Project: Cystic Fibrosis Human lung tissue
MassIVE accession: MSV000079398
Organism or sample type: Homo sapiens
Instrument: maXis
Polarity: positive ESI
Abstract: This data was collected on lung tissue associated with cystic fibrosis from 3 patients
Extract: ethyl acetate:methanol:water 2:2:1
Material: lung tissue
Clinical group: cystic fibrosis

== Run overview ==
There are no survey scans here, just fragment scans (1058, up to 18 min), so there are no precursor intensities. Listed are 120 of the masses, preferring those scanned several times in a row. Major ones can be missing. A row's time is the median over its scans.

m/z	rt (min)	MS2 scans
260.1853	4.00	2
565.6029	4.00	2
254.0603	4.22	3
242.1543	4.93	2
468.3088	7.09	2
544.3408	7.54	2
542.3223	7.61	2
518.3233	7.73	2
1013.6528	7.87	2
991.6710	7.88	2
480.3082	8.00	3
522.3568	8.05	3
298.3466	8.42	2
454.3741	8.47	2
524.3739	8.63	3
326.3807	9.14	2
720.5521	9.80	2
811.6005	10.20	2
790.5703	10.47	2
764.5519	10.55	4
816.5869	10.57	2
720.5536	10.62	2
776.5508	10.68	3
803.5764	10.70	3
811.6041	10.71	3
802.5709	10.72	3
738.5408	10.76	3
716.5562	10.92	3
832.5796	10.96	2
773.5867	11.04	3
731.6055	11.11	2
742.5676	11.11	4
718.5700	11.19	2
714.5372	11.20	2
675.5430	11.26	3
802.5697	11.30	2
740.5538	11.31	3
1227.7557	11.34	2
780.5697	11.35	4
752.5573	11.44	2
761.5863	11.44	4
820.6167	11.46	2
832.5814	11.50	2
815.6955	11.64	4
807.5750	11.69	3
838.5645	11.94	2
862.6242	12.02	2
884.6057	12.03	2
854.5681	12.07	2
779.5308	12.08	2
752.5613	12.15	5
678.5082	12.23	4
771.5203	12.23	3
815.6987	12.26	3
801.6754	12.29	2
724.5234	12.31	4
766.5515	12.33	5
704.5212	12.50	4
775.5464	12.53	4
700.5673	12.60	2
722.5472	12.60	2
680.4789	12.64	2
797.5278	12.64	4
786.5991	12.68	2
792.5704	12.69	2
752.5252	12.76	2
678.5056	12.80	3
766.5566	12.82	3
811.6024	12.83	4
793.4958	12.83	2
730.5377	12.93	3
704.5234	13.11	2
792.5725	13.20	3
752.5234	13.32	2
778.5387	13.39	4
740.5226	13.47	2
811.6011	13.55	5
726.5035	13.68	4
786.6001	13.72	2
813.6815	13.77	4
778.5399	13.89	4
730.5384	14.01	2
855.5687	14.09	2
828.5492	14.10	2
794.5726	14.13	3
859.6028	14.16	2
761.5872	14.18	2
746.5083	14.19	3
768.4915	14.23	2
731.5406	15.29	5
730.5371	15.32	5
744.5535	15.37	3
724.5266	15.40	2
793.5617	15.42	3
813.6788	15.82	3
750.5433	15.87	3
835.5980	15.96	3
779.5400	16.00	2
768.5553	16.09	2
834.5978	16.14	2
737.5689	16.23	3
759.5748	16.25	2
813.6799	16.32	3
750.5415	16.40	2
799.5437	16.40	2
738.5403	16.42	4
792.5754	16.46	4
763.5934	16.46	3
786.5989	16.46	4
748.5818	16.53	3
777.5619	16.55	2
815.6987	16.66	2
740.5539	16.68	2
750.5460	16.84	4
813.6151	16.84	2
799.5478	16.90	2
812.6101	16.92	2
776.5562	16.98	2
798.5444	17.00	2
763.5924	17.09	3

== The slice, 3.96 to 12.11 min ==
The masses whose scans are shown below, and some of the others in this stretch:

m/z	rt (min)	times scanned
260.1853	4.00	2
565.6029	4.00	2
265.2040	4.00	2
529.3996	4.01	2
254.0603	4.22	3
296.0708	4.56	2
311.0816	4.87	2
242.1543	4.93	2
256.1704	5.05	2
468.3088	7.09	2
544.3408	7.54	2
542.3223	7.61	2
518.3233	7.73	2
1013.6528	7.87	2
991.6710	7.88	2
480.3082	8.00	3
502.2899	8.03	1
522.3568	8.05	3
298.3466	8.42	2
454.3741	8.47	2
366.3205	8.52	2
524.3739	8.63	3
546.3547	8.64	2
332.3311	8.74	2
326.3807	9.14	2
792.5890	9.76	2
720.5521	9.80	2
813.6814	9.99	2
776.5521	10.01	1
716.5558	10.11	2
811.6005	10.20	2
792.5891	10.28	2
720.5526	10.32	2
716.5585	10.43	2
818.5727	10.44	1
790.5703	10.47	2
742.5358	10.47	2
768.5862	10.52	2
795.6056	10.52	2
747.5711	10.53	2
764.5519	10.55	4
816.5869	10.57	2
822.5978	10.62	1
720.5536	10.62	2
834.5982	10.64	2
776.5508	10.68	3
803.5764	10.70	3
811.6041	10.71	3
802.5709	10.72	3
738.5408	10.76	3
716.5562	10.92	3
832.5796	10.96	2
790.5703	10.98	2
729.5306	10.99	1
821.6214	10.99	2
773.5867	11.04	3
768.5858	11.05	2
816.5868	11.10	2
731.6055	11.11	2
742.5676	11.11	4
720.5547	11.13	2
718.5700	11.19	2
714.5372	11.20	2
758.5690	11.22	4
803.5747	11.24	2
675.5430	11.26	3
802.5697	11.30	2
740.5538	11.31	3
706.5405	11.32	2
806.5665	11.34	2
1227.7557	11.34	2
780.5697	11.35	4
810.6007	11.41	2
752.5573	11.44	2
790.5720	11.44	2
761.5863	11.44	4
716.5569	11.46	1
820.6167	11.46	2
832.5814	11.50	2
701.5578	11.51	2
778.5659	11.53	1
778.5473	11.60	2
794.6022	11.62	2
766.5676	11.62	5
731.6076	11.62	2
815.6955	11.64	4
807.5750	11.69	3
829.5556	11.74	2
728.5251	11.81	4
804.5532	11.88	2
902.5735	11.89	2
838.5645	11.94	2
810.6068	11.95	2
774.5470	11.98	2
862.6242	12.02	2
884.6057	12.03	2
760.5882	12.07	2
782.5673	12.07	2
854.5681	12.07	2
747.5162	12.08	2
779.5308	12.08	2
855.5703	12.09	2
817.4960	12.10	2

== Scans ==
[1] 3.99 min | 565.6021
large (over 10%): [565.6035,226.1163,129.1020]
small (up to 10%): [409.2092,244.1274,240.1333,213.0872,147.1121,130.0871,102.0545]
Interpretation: Not annotated.

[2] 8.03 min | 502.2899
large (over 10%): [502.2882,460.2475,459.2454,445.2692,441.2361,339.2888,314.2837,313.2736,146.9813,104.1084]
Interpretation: Tentative composition C23H46NNaO7P+. Confidence 0.85.
Peaks:
- 104.1084: C5H14NO+
- 313.2736: C19H37O3+
- 441.2361: C21H39NaO6P+ loss of C2H7NO
- 459.2454: C21H41NaO7P+ loss of C2H5N
- 502.2882: C23H46NNaO7P+ (precursor)

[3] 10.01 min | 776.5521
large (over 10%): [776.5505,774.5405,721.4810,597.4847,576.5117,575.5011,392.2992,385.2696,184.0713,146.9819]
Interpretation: Tentative composition C45H79NO7P+.

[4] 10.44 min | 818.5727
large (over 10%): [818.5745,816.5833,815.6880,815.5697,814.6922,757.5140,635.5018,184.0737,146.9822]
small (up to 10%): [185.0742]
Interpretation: Tentative composition C45H82NNaO8P+. A better scan would help confirm this. Confidence 0.81.
Peaks:
- 757.5140: C43H75NaO7P+ loss of C2H7NO
- 818.5745: C45H82NNaO8P+ (precursor)

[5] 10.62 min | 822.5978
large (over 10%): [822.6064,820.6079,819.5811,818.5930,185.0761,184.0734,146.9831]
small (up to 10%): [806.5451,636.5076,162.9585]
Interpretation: Ion C47H85NO8P+, likely [M+H]+ of C47H84NO8P; structure open. Confidence 0.88. Likely class: Glycerophospholipids.
Peaks:
- 636.5076: C38H71NO4P+
- 822.6064: C47H85NO8P+ (precursor)

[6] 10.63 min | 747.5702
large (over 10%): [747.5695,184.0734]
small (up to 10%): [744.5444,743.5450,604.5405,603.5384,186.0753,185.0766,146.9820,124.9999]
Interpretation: Likely the lipid PC 33:1 (C41H80NO8P, [M+H]+). What was isolated is the M+1 isotope of that ion. Confidence 0.86.

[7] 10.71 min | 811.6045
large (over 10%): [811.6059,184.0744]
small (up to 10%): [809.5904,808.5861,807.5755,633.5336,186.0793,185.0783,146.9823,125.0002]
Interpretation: Likely the lipid PC 38:4 (C46H84NO8P, [M+H]+). What was isolated is the M+1 isotope of that ion. Confidence 0.89.

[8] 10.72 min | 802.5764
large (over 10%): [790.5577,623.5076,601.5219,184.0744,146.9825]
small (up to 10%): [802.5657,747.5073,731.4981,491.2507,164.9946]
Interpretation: Tentative composition C45H82NNaO7P+. Another ion of the same compound would help confirm this. Confidence 0.74.
Peaks:
- 491.2507: C25H41NaO6P+
- 731.4981: C41H73NaO7P+ loss of C4H9N
- 802.5657: C45H82NNaO7P+ (precursor)

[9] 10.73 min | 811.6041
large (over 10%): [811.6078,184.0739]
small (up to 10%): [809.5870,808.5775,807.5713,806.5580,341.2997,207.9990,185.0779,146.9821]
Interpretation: [M+H]+ of PC 38:4, C46H84NO8P. What was isolated is the M+1 isotope of that ion. Confidence 0.90.

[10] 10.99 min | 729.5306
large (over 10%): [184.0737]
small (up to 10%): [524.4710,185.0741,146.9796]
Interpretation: A weak lead: PC 32:3, C40H74NO8P, [M+H]+. What was isolated is the M+1 isotope of that ion. Confidence 0.70.

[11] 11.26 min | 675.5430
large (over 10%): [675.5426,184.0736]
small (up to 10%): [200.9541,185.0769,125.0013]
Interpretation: Fragments are those of a sphingomyelin. Mass fits SM 32:1;O2, C37H75N2O6P, as [M+H]+. Only the total of carbons and double bonds is known.

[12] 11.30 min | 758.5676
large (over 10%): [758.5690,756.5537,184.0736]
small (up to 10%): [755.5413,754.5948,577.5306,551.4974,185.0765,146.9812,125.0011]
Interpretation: [M+H]+ of PC 34:2, C42H80NO8P. Confidence 0.94.

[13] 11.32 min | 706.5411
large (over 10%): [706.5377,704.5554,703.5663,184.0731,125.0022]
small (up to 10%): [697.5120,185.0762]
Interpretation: Level 3: PC 30:0 | C38H76NO8P | [M+H]+.

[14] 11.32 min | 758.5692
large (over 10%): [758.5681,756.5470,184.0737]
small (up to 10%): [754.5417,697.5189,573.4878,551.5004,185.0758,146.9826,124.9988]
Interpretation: [M+H]+ of PC 34:2, C42H80NO8P. Confidence 0.94.
Peaks:
- 573.4878: C37H65O4+
- 758.5681: C42H81NO8P+ (precursor)

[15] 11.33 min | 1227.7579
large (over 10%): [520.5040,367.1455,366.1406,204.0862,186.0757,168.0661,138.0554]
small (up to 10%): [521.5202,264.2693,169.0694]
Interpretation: [M+H]+ of C60H110N2O23; a weak lead is CCCCCCCCCCCCCC=CC(O)C(COC1OC(CO)C(OC2OC(CO)C(OC3OC(CO)C(O)C(O)C3NC(C)=O)C(OC3OC(CO)C(O)C(O)C3O)C2O)C(O)C1O)NC(=O)CCCCCCCCCCCCCCC or something close to it. Confidence 0.52.
Peaks:
- 138.0554: C7H8NO2+
- 168.0661: C8H10NO3+
- 186.0757: C8H12NO4+
- 204.0862: C8H14NO5+
- 264.2693: C18H34N+
- 366.1406: C14H24NO10+

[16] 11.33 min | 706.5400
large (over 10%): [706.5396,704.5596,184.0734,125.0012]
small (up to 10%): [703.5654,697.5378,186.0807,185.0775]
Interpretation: Fragments are those of a phosphatidylcholine. Mass fits PC 30:0, C38H76NO8P, as [M+H]+.

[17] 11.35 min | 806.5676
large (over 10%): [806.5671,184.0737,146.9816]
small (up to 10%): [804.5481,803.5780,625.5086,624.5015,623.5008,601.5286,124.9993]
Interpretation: Ion C46H81NO8P+, likely [M+H]+ of C46H80NO8P; structure open. Confidence 0.90. Likely class: Glycerophospholipids.

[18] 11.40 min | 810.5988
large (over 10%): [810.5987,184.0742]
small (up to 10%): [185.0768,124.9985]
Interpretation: Fragments are those of a phosphatidylcholine. Mass fits PC 38:4, C46H84NO8P, as [M+H]+.

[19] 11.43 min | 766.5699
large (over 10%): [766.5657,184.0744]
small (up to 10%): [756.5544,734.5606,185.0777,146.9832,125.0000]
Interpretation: The ion is C44H81NO7P+. Confidence 1.00.

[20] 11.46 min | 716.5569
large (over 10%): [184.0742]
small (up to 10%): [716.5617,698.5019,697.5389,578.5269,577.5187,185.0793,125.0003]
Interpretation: ether phosphatidylcholine; PC O-32:2; C40H78NO7P; [M+H]+.
Peaks:
- 577.5187: C37H69O4+
- 578.5269: C33H73NO4P+
- 716.5617: C40H79NO7P+ (precursor)

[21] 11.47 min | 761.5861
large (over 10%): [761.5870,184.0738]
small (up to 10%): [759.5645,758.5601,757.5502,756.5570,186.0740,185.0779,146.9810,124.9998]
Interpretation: A weak lead: PC 34:1, C42H82NO8P, [M+H]+. What was isolated is the M+1 isotope of that ion. Confidence 0.70.

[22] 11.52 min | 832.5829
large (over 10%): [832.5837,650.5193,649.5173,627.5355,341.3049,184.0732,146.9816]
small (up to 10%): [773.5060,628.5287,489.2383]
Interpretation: Tentative composition C46H84NNaO8P+. Confidence 0.61. Likely class: Glycerophospholipids.
Peaks:
- 341.3049: C21H41O3+
- 489.2383: C25H39NaO6P+
- 773.5060: C43H75NaO8P+ loss of C3H9N
- 832.5837: C46H84NNaO8P+ (precursor)

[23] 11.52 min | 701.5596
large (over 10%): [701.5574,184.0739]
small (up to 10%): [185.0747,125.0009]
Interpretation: [M+H]+ of SM 34:2;O2, C39H77N2O6P (rule-based lipid annotation).

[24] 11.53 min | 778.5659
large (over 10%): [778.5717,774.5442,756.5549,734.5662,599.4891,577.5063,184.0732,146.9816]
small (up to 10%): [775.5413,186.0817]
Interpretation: Tentative composition C43H82NNaO7P+. Another ion of the same compound would help confirm this. Confidence 0.73.

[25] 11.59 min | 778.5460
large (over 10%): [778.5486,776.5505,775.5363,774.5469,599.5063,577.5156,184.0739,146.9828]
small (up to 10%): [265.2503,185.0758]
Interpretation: Tentative composition C44H77NO8P+. A better scan would help confirm this. Confidence 0.52.
Peaks:
- 265.2503: C18H33O+
- 599.5063: C39H67O4+

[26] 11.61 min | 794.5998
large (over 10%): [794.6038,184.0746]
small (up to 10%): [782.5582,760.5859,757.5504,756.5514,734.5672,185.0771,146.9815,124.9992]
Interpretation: Ion C46H85NO7P+, likely [M+H]+ of C46H84NO7P; structure open. A better scan would help confirm this. Confidence 0.74.

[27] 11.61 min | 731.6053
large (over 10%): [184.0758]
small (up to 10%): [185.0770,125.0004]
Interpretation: The ion is C41H84N2O6P+. A better scan would help confirm this. Confidence 0.98.

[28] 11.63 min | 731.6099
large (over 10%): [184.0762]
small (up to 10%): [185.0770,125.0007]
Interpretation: The ion is C41H84N2O6P+. Confidence 1.00. Likely class: Sphingolipids.

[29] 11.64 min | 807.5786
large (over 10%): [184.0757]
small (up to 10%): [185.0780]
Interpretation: A weak lead: PC 38:6, C46H80NO8P, [M+H]+. What was isolated is the M+1 isotope of that ion. Confidence 0.69.

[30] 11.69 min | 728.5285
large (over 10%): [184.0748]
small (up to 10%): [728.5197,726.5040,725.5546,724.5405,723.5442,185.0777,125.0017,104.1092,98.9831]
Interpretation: Ion C40H75NO8P+, likely [M+H]+ of C40H74NO8P; structure open. Confidence 0.90.

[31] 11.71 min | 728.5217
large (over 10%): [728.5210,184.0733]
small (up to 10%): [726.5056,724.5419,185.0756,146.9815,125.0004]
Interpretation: Ion C40H75NO8P+, likely [M+H]+ of C40H74NO8P; structure open. Confidence 0.92. Likely class: Glycerophospholipids.

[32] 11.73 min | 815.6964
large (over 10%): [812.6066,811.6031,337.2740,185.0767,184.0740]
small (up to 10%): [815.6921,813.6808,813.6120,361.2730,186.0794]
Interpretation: Level 3: SM 42:1;O2 | C47H95N2O6P | [M+H]+.

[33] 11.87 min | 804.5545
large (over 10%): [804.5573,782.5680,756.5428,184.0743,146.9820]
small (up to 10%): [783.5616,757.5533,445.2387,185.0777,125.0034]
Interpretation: Ion C46H79NO8P+, likely [M+H]+ of C46H78NO8P; structure open. Confidence 1.00. Likely class: Glycerophospholipids.

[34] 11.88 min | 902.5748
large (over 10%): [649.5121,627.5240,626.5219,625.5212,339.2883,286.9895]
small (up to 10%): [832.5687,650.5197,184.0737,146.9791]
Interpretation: Ion C47H85NO13P+, likely [M+NH4]+ of C47H81O13P; structure open. Confidence 0.95.
Peaks:
- 339.2883: C21H39O3+
- 650.5197: C35H72NO9+
- 832.5687: C44H83NO11P+ loss of C3H2O2

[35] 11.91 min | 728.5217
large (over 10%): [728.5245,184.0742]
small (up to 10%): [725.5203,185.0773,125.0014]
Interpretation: Ion C40H75NO8P+, likely [M+H]+ of C40H74NO8P; structure open. Confidence 0.97. Likely class: Glycerophospholipids.

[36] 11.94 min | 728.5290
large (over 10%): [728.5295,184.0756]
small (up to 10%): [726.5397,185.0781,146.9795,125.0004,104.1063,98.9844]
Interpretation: Ion C40H75NO8P+, likely [M+H]+ of C40H74NO8P; structure open. Confidence 0.91.

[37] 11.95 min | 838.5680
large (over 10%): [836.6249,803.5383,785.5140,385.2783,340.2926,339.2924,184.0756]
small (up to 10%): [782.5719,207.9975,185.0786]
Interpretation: The ion is C46H81NO10P+. Confidence 0.95.
Peaks:
- 785.5140: C46H74O8P+ loss of 2 H2O + NH3

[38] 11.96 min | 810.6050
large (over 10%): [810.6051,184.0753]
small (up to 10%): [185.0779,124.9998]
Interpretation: Ion C46H85NO8P+, likely [M+H]+ of C46H84NO8P; structure open. Confidence 0.97.

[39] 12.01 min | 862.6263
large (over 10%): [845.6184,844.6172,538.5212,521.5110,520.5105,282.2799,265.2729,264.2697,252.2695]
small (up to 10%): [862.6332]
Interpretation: C46H87NO13, seen as [M+H]+: Hex2Cer 18:1;O2/16:0.
Peaks:
- 252.2695: C17H34N+
- 264.2697: C18H34N+
- 282.2799: C18H36NO+
- 520.5105: C34H66NO2+
- 538.5212: C34H68NO3+
- 844.6172: C46H86NO12+ loss of H2O
- 862.6332: C46H88NO13+ (precursor)

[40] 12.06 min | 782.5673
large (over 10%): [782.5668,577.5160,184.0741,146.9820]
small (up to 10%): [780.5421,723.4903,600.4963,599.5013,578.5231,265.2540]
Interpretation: The ion is C42H82NNaO8P+. Confidence 0.97.
Peaks:
- 265.2540: C18H33O+
- 600.4963: C36H67NNaO4+
- 723.4903: C39H73NaO8P+ loss of C3H9N
- 782.5668: C42H82NNaO8P+ (precursor)

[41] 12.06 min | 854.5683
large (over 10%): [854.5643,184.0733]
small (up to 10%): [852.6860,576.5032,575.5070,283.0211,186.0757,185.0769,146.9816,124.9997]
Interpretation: [M+H]+ of PC 42:10, C50H80NO8P. Confidence 0.94.
Peaks:
- 575.5070: C37H67O4+
- 854.5643: C50H81NO8P+ (precursor)

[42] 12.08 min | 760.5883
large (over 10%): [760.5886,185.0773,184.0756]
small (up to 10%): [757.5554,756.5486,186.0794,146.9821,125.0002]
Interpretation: Ion C42H83NO8P+, likely [M+H]+ of C42H82NO8P; structure open. Confidence 0.98.

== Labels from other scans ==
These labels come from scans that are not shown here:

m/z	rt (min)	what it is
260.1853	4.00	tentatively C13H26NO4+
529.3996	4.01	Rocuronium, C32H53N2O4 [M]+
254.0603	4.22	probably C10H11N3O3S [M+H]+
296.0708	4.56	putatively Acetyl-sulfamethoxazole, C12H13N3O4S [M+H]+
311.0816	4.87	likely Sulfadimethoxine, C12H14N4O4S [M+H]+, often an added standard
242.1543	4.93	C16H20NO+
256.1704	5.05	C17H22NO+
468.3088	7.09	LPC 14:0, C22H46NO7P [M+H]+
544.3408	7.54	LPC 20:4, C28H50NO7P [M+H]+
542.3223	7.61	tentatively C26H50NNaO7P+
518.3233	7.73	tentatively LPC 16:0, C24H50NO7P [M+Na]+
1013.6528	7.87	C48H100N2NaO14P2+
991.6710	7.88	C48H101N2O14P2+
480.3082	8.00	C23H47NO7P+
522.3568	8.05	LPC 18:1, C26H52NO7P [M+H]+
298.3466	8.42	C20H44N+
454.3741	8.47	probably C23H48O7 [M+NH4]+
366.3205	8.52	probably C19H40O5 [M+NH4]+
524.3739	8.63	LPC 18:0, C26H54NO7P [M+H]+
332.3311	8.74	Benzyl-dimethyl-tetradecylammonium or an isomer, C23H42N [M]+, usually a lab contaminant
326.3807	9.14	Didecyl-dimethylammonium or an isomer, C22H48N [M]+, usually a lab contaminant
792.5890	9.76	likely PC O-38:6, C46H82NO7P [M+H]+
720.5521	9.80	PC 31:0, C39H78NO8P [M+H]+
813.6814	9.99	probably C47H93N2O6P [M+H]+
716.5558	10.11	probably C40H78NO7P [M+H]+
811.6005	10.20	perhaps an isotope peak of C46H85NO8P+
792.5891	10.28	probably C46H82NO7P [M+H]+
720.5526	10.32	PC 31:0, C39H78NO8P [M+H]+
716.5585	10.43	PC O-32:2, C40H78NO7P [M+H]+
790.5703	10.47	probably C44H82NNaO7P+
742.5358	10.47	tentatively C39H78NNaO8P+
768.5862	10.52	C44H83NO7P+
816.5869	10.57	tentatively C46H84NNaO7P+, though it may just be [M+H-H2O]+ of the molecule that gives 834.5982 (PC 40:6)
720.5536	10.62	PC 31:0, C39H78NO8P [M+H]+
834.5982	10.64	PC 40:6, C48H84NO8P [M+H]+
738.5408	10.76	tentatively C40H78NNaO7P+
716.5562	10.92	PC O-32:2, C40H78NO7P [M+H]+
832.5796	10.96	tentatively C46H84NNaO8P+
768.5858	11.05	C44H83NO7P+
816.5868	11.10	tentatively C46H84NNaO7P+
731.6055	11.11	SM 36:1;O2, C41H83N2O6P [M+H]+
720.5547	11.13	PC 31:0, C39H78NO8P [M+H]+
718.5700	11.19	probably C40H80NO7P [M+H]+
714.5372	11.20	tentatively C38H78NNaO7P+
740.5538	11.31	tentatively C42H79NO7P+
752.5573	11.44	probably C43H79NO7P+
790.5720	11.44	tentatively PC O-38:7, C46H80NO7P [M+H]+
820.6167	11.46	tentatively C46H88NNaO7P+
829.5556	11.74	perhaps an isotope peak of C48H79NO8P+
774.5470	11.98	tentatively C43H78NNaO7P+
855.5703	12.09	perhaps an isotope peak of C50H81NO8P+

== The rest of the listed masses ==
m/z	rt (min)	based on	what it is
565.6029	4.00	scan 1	unlabelled
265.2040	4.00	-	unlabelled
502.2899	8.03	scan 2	tentatively C23H46NNaO7P+
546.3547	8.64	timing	probably [M+Na]+ of the molecule that gives 524.3739 (LPC 18:0)
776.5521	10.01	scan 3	tentatively C45H79NO7P+
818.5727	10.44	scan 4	tentatively C45H82NNaO8P+
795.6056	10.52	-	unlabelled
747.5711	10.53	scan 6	perhaps an isotope peak of C41H81NO8P+
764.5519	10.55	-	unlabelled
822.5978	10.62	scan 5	probably C47H84NO8P [M+H]+
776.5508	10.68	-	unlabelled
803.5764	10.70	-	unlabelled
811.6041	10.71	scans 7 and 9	perhaps an isotope peak of C46H85NO8P+
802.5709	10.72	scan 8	tentatively C45H82NNaO7P+
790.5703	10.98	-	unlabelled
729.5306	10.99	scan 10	perhaps an isotope peak of C40H75NO8P+
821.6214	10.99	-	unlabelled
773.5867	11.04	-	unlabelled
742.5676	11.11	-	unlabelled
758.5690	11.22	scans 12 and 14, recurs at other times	PC 34:2, C42H80NO8P [M+H]+ (perhaps background, or a peak's tail)
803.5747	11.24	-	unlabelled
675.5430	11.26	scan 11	SM 32:1;O2, C37H75N2O6P [M+H]+
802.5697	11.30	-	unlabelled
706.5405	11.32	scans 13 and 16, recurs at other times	PC 30:0, C38H76NO8P [M+H]+ (perhaps background, or a peak's tail)
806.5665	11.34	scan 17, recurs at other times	probably C46H80NO8P [M+H]+ (perhaps background, or a peak's tail)
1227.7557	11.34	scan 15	tentatively CCCCCCCCCCCCCC=CC(O)C(COC1OC(CO)C(OC2OC(CO)C(OC3OC(CO)C(O)C(O)C3NC(C)=O)C(OC3OC(CO)C(O)C(O)C3O)C2O)C(O)C1O)NC(=O)CCCCCCCCCCCCCCC or an isomer, C60H110N2O23 [M+H]+
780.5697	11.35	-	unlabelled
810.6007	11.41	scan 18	PC 38:4, C46H84NO8P [M+H]+
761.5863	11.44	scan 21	perhaps an isotope peak of C42H83NO8P+
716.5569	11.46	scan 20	PC O-32:2, C40H78NO7P [M+H]+
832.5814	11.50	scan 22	tentatively C46H84NNaO8P+
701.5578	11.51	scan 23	SM 34:2;O2, C39H77N2O6P [M+H]+
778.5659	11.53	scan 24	tentatively C43H82NNaO7P+
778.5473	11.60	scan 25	tentatively C44H77NO8P+
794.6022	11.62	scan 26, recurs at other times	probably C46H84NO7P [M+H]+ (perhaps background, or a peak's tail)
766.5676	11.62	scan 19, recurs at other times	C44H81NO7P+ (perhaps background, or a peak's tail)
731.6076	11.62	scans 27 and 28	probably C41H84N2O6P+
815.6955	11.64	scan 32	SM 42:1;O2, C47H95N2O6P [M+H]+
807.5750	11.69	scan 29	perhaps an isotope peak of C46H81NO8P+
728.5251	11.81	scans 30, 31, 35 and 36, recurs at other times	probably C40H74NO8P [M+H]+ (perhaps background, or a peak's tail)
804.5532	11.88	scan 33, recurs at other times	probably C46H78NO8P [M+H]+ (perhaps background, or a peak's tail)
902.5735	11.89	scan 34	probably C47H81O13P [M+NH4]+
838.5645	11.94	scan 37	C46H81NO10P+
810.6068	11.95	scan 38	probably C46H84NO8P [M+H]+
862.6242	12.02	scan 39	putatively Hex2Cer 18:1;O2/16:0, C46H87NO13 [M+H]+
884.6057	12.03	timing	probably [M+Na]+ of the molecule that gives 862.6242 (putatively Hex2Cer 18:1;O2/16:0)
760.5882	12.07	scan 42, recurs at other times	probably C42H82NO8P [M+H]+ (perhaps background, or a peak's tail)
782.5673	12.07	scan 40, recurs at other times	C42H82NNaO8P+ (perhaps background, or a peak's tail)
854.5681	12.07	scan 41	PC 42:10, C50H80NO8P [M+H]+
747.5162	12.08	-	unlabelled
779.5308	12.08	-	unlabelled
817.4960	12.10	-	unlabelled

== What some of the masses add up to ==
- At 8.63 min, 2 masses probably come from one molecule, LPC 18:0 (C26H54NO7P): 524.3739 [M+H]+ and 546.3547 [M+Na]+.
- At 12.02 min, 2 masses probably come from one molecule, putatively Hex2Cer 18:1;O2/16:0 (C46H87NO13): 862.6242 [M+H]+ and 884.6057 [M+Na]+.